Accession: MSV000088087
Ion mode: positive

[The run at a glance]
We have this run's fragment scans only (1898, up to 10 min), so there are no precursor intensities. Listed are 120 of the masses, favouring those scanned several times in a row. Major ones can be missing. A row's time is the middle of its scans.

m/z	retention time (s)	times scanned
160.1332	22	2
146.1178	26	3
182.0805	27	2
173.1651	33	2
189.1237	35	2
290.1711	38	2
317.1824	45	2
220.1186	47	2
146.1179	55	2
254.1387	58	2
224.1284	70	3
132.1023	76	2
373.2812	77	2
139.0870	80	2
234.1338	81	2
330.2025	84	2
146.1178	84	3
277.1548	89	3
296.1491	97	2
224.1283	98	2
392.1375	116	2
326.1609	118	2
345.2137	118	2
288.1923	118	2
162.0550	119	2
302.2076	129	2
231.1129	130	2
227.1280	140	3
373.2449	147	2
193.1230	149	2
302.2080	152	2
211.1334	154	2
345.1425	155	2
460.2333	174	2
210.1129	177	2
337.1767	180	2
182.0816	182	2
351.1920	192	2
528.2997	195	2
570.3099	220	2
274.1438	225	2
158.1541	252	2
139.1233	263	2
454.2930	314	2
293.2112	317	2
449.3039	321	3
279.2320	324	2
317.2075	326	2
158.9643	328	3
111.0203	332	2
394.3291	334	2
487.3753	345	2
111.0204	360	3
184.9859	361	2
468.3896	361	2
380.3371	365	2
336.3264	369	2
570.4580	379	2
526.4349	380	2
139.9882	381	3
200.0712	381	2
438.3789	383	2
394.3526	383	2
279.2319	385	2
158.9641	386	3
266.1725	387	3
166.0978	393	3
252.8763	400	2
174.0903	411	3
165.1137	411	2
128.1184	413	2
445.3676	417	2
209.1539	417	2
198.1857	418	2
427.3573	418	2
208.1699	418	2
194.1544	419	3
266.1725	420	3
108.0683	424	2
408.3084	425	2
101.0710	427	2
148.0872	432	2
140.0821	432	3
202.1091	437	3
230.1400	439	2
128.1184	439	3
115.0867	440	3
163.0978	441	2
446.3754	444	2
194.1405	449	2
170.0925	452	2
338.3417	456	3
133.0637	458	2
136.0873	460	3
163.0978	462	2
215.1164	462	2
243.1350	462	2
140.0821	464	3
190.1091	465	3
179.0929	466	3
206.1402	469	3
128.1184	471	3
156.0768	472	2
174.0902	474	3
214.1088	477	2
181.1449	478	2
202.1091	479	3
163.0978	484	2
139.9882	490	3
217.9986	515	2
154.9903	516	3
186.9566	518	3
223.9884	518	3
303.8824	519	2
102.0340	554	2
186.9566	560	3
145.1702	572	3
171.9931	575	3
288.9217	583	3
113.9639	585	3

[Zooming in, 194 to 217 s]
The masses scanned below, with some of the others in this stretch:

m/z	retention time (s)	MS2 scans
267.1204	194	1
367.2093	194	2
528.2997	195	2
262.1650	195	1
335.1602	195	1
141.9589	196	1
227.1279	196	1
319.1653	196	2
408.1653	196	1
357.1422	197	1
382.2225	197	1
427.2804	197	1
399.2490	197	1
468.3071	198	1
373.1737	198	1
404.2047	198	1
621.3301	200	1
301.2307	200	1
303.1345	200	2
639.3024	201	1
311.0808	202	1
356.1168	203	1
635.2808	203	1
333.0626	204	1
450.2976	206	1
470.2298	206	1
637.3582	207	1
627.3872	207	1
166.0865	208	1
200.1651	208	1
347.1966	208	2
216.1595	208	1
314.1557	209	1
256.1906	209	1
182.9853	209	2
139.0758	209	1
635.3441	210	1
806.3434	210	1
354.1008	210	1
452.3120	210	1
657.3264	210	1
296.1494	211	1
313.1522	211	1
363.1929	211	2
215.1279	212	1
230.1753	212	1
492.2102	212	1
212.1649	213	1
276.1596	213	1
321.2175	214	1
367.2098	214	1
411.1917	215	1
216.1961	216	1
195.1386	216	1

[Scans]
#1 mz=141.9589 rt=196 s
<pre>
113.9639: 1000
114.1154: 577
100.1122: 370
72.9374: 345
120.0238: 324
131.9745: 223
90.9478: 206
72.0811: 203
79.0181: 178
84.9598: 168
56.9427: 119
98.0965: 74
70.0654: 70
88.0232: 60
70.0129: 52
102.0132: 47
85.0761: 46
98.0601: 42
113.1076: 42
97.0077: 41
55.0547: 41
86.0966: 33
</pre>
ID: Reads as inorganic or metal-containing ion. Confidence 0.80.

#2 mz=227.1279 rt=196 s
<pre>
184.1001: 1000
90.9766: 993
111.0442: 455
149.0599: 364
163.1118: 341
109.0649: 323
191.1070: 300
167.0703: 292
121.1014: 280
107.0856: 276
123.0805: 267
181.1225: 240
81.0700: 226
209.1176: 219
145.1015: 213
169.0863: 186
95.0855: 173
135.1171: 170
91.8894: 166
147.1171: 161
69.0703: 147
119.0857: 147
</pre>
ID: Neutral losses: 2 H2O to 191.1070, CH2O2 to 181.1225, CH2O2 + H2O to 163.1118, C6H10O4 to 81.0700. By mass alone: 169.0863 C9H13O3+, 163.1118 C11H15O+, 147.1171 C11H15+, 135.1171 C10H15+, 123.0805 C8H11O+, 121.1014 C9H13+, 119.0857 C9H11+, 111.0442 C6H7O2+, 109.0649 C7H9O+, 107.0856 C8H11+, 95.0855 C7H11+, 81.0700 C6H9+, 69.0703 C5H9+.

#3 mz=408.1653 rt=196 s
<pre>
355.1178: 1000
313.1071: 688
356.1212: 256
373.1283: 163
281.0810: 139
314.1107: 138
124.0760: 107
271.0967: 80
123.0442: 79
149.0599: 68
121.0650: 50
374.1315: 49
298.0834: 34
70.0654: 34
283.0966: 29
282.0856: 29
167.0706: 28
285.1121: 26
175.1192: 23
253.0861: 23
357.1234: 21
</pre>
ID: Tentatively COc1cc(CCC(=O)O)cc(-c2cc(CCC(=O)O)cc(OC)c2O)c1O (C20H22O8, [M+NH4]+). Confidence 0.62.
Assigned peaks: 373.1283: C20H21O7+ loss of H2O + NH3; 355.1178: C20H19O6+ loss of 2 H2O + NH3; 313.1071: C18H17O5+; 281.0810: C17H13O4+; 271.0967: C16H15O4+; 149.0599: C9H9O2+; 123.0442: C7H7O2+; 121.0650: C8H9O+
Ranked candidates for C20H22O8 [M+NH4]+: COc1cc(CCC(=O)O)cc(-c2cc(CCC(=O)O)cc(OC)c2O)c1O (0.62); other (0.38)

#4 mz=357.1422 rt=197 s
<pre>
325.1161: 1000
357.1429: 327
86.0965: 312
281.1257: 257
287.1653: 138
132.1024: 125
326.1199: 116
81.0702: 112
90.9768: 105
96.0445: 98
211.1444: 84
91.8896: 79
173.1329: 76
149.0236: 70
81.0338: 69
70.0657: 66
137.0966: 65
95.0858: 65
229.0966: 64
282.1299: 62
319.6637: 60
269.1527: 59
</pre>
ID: Composition C17H22N2NaO5+; not identified further. This ion alone may not settle the call. Confidence 0.96.
Assigned peaks: 357.1429: C17H22N2NaO5+ (precursor); 325.1161: C16H18N2NaO4+ loss of CH4O; 281.1257: C15H18N2NaO2+ loss of C2H4O3; 229.0966: C13H13N2O2+; 211.1444: C11H19N2O2+; 173.1329: C13H17+; 149.0236: C8H5O3+; 137.0966: C9H13O+; 132.1024: C6H14NO2+; 96.0445: C5H6NO+; 95.0858: C7H11+; 86.0965: C5H12N+; 81.0702: C6H9+; 81.0338: C5H5O+; 70.0657: C4H8N+

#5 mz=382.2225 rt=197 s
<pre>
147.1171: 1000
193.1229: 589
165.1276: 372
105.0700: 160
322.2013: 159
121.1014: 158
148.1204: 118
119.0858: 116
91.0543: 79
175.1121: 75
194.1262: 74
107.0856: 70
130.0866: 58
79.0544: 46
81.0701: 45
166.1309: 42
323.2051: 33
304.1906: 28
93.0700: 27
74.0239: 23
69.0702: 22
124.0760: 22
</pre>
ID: Ion C20H32NO6+, likely [M+H]+ of C20H31NO6; structure open. Confidence 0.89.
Assigned peaks: 322.2013: C18H28NO4+ loss of C2H4O2; 193.1229: C12H17O2+; 175.1121: C12H15O+; 165.1276: C11H17O+; 147.1171: C11H15+; 130.0866: C6H12NO2+; 121.1014: C9H13+; 119.0858: C9H11+; 107.0856: C8H11+; 105.0700: C8H9+; 91.0543: C7H7+; 81.0701: C6H9+; 79.0544: C6H7+

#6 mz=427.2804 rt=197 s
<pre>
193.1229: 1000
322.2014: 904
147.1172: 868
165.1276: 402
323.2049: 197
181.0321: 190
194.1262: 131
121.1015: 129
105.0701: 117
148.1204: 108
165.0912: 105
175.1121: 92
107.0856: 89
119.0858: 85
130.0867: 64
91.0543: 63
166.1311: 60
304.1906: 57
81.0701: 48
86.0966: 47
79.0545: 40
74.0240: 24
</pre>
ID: Ion C22H39N2O6+, likely [M+NH4]+ of C22H35NO6; structure open. Confidence 0.82.
Assigned peaks: 322.2014: C18H28NO4+; 193.1229: C12H17O2+; 175.1121: C12H15O+; 165.1276: C11H17O+; 165.0912: C10H13O2+; 147.1172: C11H15+; 130.0867: C6H12NO2+; 121.1015: C9H13+; 119.0858: C9H11+; 107.0856: C8H11+; 105.0701: C8H9+; 91.0543: C7H7+; 86.0966: C5H12N+; 81.0701: C6H9+; 79.0545: C6H7+

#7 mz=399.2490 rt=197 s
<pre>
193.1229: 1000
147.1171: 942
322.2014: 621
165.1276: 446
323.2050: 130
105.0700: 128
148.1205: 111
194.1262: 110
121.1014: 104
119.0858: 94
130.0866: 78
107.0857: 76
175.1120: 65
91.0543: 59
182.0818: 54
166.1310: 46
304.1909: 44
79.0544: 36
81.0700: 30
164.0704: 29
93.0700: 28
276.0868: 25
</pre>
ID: Elutes with scan 5, and together they fit one molecule, C20H31NO6, as [M+H]+ there and [M+NH4]+ here. So this ion is probably C20H35N2O6+.
Assigned peaks: 322.2014: C18H28NO4+ loss of C2H7NO2; 304.1909: C18H26NO3+; 193.1229: C12H17O2+; 182.0818: C9H12NO3+; 175.1120: C12H15O+; 165.1276: C11H17O+; 147.1171: C11H15+; 130.0866: C6H12NO2+; 121.1014: C9H13+; 119.0858: C9H11+; 107.0857: C8H11+; 105.0700: C8H9+; 91.0543: C7H7+

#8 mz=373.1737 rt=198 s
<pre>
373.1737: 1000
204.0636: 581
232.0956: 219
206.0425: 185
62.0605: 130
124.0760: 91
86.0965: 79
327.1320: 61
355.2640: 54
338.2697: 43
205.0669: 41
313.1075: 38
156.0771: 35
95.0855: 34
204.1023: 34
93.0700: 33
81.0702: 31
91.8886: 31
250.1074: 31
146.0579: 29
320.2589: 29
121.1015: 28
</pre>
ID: Neutral losses: C2H6O to 327.1320. By mass alone: 156.0771 C6H10N3O2+, 124.0760 C7H10NO+, 95.0855 C7H11+, 93.0700 C7H9+, 86.0965 C5H12N+, 81.0702 C6H9+, 62.0605 C2H8NO+.

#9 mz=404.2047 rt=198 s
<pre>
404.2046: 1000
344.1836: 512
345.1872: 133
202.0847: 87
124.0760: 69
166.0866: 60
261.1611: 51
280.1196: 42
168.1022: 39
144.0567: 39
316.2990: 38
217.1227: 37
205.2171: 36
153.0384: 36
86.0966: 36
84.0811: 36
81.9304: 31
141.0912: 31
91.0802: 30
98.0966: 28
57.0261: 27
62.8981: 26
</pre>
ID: Comes out with scan 5, and the two masses fit one molecule, C20H31NO6, as [M+H]+ there and [M+Na]+ here. That would make the ion C20H31NNaO6+.
Assigned peaks: 404.2046: C20H31NNaO6+ (precursor); 344.1836: C18H27NNaO4+ loss of C2H4O2; 217.1227: C14H17O2+; 202.0847: C10H13NNaO2+; 168.1022: C9H14NO2+; 166.0866: C9H12NO2+; 141.0912: C8H13O2+; 124.0760: C7H10NO+; 98.0966: C6H12N+; 86.0966: C5H12N+; 84.0811: C5H10N+

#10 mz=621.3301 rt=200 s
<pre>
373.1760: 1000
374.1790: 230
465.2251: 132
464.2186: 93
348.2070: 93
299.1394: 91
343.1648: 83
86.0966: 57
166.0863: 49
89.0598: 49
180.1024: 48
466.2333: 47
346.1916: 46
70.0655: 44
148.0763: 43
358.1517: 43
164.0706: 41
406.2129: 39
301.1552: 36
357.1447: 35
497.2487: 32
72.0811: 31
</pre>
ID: Best ion formula, uncertain: C34H45N4O7+. Confidence 0.74.
Assigned peaks: 466.2333: C26H32N3O5+; 465.2251: C26H31N3O5+•; 464.2186: C26H30N3O5+; 373.1760: C20H25N2O5+; 348.2070: C22H26N3O+; 346.1916: C22H24N3O+; 343.1648: C19H23N2O4+; 299.1394: C17H19N2O3+; 180.1024: C10H14NO2+; 166.0863: C9H12NO2+; 164.0706: C9H10NO2+; 148.0763: C9H10NO+; 86.0966: C5H12N+; 70.0655: C4H8N+

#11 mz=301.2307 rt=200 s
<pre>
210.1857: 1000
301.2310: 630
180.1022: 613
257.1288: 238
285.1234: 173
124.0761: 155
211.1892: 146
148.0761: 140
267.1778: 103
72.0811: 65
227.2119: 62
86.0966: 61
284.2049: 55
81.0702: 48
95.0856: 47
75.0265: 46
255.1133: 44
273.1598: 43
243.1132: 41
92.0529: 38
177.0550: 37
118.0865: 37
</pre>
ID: By mass alone: 86.0966 C5H12N+, 72.0811 C4H10N+.

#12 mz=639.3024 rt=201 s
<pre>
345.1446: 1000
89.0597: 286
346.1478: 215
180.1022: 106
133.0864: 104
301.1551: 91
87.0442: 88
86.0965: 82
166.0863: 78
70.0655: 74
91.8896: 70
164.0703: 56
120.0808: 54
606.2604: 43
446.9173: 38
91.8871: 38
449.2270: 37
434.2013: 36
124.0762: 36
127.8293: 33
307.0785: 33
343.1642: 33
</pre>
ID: Best ion formula, uncertain: C33H43N4O9+. This ion alone may not settle the call. Confidence 0.54.
Assigned peaks: 345.1446: C18H21N2O5+; 301.1551: C17H21N2O3+; 180.1022: C10H14NO2+; 166.0863: C9H12NO2+; 164.0703: C9H10NO2+; 120.0808: C8H10N+; 87.0442: C4H7O2+; 86.0965: C5H12N+; 70.0655: C4H8N+

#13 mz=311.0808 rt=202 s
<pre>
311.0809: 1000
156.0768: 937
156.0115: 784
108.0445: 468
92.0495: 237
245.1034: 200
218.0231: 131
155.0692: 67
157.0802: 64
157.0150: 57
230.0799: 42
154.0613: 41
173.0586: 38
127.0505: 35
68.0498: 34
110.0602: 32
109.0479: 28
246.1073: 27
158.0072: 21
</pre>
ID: Putatively Sulfadimethoxine (C12H14N4O4S, [M+H]+): COc1cc(NS(=O)(=O)c2ccc(N)cc2)nc(OC)n1 Could also be Sulfadoxine (COc1ncnc(NS(=O)(=O)c2ccc(N)cc2)c1OC).
Assigned peaks: 311.0809: C12H15N4O4S+ (precursor); 245.1034: C12H13N4O2+ loss of H2O2S; 218.0231: C6H8N3O4S+ loss of C6H7N; 156.0768: C6H10N3O2+; 156.0115: C6H6NO2S+; 154.0613: C6H8N3O2+; 127.0505: C5H7N2O2+; 110.0602: C6H8NO+; 108.0445: C6H6NO+; 92.0495: C6H6N+

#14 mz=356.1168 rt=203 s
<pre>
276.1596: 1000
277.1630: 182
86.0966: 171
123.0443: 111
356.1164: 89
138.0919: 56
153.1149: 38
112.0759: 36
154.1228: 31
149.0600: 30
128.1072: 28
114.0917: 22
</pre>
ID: Ion C16H22NO6S+, likely [M+H]+ of C16H21NO6S; structure open. Confidence 0.94.
Assigned peaks: 356.1164: C16H22NO6S+ (precursor); 276.1596: C16H22NO3+ loss of SO3; 138.0919: C8H12NO+; 123.0443: C7H7O2+; 86.0966: C5H12N+
Ranked candidates for C16H21NO6S [M+H]+: O=C(C=CCCc1ccc(OS(=O)(=O)O)c(O)c1)N1CCCCC1 (in silico) (0.09); O=C(C=CCCc1ccc(O)c(OS(=O)(=O)O)c1)N1CCCCC1 (in silico) (0.06); other (0.85)

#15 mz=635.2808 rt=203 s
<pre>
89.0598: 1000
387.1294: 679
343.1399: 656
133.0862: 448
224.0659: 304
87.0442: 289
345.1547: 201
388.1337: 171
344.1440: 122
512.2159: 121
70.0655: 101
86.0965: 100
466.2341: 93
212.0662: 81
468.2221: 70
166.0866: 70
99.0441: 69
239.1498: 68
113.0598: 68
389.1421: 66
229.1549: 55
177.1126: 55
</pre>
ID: By mass alone: 166.0866 C9H12NO2+, 133.0862 C6H13O3+, 113.0598 C6H9O2+, 99.0441 C5H7O2+, 89.0598 C4H9O2+, 87.0442 C4H7O2+, 86.0965 C5H12N+, 70.0655 C4H8N+. Often a marker: 133.0862 (polyethylene glycol unit), 89.0598 (polyethylene glycol unit); isomers are possible.

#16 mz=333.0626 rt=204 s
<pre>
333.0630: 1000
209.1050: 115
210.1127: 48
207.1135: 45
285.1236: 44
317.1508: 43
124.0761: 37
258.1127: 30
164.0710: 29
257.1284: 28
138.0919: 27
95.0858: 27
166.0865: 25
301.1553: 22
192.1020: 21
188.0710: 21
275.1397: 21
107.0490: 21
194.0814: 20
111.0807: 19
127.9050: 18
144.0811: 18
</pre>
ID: Comes out with scan 13, and together they fit one molecule, C12H14N4O4S, as [M+H]+ there and [M+Na]+ here. So this ion is probably C12H14N4NaO4S+.

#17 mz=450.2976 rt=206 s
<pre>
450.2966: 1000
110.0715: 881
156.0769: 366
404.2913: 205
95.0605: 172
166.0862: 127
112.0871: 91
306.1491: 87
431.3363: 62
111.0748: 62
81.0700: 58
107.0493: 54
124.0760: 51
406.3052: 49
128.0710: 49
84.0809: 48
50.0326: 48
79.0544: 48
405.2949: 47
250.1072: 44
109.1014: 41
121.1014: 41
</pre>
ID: Ion C24H40N3O5+, likely [M+H]+ of C24H39N3O5; structure open. A better scan would help confirm this. Confidence 0.74.
Assigned peaks: 450.2966: C24H40N3O5+ (precursor); 404.2913: C23H38N3O3+ loss of CH2O2; 250.1072: C13H16NO4+; 166.0862: C9H12NO2+; 156.0769: C6H10N3O2+; 128.0710: C6H10NO2+; 124.0760: C7H10NO+; 121.1014: C9H13+; 112.0871: C5H10N3+; 110.0715: C5H8N3+; 109.1014: C8H13+; 107.0493: C7H7O+; 95.0605: C5H7N2+; 84.0809: C5H10N+; 81.0700: C6H9+; 79.0544: C6H7+

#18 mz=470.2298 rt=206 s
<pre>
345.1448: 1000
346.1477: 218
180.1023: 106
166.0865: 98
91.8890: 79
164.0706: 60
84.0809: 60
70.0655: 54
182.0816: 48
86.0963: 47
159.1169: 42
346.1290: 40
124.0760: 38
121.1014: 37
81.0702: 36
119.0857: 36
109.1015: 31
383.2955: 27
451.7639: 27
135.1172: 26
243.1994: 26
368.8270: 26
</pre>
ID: By mass alone: 166.0865 C9H12NO2+, 84.0809 C5H10N+, 70.0655 C4H8N+.

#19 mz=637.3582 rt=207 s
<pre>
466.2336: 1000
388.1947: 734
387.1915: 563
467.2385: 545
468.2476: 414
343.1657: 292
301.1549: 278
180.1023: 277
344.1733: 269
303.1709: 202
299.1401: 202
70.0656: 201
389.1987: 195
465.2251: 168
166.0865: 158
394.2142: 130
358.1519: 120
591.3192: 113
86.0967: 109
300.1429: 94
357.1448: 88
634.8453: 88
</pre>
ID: By mass alone: 166.0865 C9H12NO2+, 86.0967 C5H12N+, 70.0656 C4H8N+. Often a marker: 70.0656 (proline immonium); isomers are possible.

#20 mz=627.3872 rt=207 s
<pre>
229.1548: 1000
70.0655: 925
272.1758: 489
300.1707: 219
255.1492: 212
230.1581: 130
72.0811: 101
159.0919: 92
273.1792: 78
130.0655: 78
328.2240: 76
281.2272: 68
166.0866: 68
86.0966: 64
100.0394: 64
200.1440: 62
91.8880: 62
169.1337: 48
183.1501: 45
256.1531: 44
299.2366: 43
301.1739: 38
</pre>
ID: Composition C33H51N6O6+; not identified further. Confidence 0.99.
Assigned peaks: 328.2240: C16H30N3O4+; 300.1707: C17H22N3O2+; 299.2366: C21H31O+; 281.2272: C21H29+; 272.1758: C16H22N3O+; 255.1492: C16H19N2O+; 229.1548: C11H21N2O3+; 200.1440: C14H18N+; 183.1501: C10H19N2O+; 169.1337: C9H17N2O+; 166.0866: C9H12NO2+; 159.0919: C10H11N2+; 130.0655: C9H8N+; 100.0394: C4H6NO2+; 86.0966: C5H12N+; 72.0811: C4H10N+; 70.0655: C4H8N+

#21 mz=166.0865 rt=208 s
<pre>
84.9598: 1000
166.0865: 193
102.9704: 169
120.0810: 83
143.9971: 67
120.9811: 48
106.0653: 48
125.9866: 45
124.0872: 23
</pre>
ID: Composition C9H12NO2+; not identified further. Some main peaks are unassigned, so the spectrum may be mixed.

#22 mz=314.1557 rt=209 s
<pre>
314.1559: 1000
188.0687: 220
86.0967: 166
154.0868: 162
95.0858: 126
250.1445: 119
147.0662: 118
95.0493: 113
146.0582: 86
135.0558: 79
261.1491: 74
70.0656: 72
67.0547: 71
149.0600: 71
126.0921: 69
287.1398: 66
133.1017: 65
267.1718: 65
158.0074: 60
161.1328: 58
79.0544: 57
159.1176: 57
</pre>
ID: Best ion formula, uncertain: C16H22N2NaO3+. What was isolated is the M+1 isotope of that ion. Confidence 0.58.

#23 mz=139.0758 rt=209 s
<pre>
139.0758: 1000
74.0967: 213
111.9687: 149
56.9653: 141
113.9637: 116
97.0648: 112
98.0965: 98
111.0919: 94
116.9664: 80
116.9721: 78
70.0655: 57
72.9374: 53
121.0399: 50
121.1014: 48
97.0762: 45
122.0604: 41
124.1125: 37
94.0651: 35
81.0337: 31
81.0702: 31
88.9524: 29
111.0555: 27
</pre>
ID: Neutral losses: C2H2O to 97.0648. By mass alone: 111.0555 C5H7N2O+, 97.0762 C5H9N2+, 97.0648 C6H9O+, 94.0651 C6H8N+, 81.0702 C6H9+, 81.0337 C5H5O+, 74.0967 C4H12N+, 70.0655 C4H8N+. Often a marker: 70.0655 (proline immonium); isomers are possible.

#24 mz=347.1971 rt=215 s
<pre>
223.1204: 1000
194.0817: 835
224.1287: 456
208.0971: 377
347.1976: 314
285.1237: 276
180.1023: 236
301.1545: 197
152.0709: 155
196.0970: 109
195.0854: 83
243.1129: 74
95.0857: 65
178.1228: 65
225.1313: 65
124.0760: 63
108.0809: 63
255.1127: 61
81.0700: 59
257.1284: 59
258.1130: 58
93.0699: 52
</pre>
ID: Best ion formula, uncertain: C19H27N2O4+. A better scan would help confirm this. Confidence 0.60.
Assigned peaks: 347.1976: C19H27N2O4+ (precursor); 301.1545: C17H21N2O3+ loss of C2H6O; 285.1237: C16H17N2O3+; 258.1130: C15H16NO3+ loss of C4H11NO; 257.1284: C15H17N2O2+ loss of C4H10O2; 243.1129: C14H15N2O2+; 224.1287: C12H18NO3+; 223.1204: C12H17NO3+•; 208.0971: C11H14NO3+; 196.0970: C10H14NO3+; 194.0817: C10H12NO3+; 180.1023: C10H14NO2+; 178.1228: C11H16NO+; 152.0709: C8H10NO2+; 124.0760: C7H10NO+; 108.0809: C7H10N+; 95.0857: C7H11+; 93.0699: C7H9+; 81.0700: C6H9+

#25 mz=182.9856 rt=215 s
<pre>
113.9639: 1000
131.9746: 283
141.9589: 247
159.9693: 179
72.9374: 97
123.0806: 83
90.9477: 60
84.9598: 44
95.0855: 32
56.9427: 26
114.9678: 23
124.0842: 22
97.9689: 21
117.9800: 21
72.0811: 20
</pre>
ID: Reads as inorganic or metal-containing ion. Confidence 0.80.

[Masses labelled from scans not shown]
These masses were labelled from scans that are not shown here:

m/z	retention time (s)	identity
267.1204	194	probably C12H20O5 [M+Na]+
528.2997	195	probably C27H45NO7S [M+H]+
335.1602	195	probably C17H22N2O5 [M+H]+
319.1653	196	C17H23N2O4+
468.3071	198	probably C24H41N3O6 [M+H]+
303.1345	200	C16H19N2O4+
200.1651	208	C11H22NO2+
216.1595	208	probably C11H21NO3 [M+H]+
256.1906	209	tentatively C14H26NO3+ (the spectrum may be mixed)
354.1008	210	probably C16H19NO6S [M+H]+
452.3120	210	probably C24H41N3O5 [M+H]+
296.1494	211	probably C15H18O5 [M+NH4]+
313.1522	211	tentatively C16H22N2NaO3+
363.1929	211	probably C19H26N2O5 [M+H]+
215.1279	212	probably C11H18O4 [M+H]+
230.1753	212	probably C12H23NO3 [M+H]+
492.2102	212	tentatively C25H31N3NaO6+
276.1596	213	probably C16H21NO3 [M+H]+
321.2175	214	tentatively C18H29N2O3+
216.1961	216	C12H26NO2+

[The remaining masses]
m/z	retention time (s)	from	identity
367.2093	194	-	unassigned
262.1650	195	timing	probably [M+NH4]+ of the molecule that gives 267.1204 (C12H20O5)
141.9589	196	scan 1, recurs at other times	probably an inorganic or metal-containing ion (perhaps background, or a peak's tail)
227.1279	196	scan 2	unassigned
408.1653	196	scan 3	tentatively COc1cc(CCC(=O)O)cc(-c2cc(CCC(=O)O)cc(OC)c2O)c1O, C20H22O8 [M+NH4]+
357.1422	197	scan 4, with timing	probably [M+Na]+ of the molecule that gives 335.1602 (C17H22N2O5)
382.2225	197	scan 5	probably C20H31NO6 [M+H]+
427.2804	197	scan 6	probably C22H35NO6 [M+NH4]+
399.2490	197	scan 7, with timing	probably [M+NH4]+ of the molecule that gives 382.2225 (C20H31NO6)
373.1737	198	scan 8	unassigned
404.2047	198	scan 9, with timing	probably [M+Na]+ of the molecule that gives 382.2225 (C20H31NO6)
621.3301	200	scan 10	tentatively C34H45N4O7+
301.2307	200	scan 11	unassigned
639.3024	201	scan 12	tentatively C33H43N4O9+
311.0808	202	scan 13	putatively Sulfadimethoxine or an isomer, C12H14N4O4S [M+H]+, often an added standard
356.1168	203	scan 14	probably C16H21NO6S [M+H]+
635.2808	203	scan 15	unassigned
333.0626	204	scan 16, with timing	probably [M+Na]+ of the molecule that gives 311.0808 (putatively Sulfadimethoxine or an isomer), often an added standard
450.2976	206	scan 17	probably C24H39N3O5 [M+H]+
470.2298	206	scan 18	unassigned
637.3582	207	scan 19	unassigned
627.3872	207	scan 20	C33H51N6O6+
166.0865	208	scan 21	probably C9H12NO2+ (the spectrum may be mixed)
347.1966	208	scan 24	tentatively C19H27N2O4+
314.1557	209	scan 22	perhaps an isotope peak of C16H22N2NaO3+
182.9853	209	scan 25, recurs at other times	probably an inorganic or metal-containing ion (perhaps background, or a peak's tail)
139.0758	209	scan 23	unassigned
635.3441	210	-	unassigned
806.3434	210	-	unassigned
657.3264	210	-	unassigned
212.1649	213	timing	probably [M+H-H2O]+ of the molecule that gives 230.1753 (C12H23NO3)
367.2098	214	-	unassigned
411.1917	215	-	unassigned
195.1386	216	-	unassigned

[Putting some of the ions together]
- At 194 s, 2 masses probably come from one molecule, C12H20O5: 267.1204 [M+Na]+ and 262.1650 [M+NH4]+.
- At 195 s, 2 masses probably come from one molecule, C17H22N2O5: 335.1602 [M+H]+ and 357.1422 [M+Na]+.
- At 197 s, 3 masses probably come from one molecule, C20H31NO6: 382.2225 [M+H]+, 404.2047 [M+Na]+ and 399.2490 [M+NH4]+.
- At 202 s, 2 masses probably come from one molecule, putatively Sulfadimethoxine or an isomer (C12H14N4O4S), often an added standard: 311.0808 [M+H]+ and 333.0626 [M+Na]+.
- At 212 s, 2 masses probably come from one molecule, C12H23NO3: 230.1753 [M+H]+ and 212.1649 [M+H-H2O]+.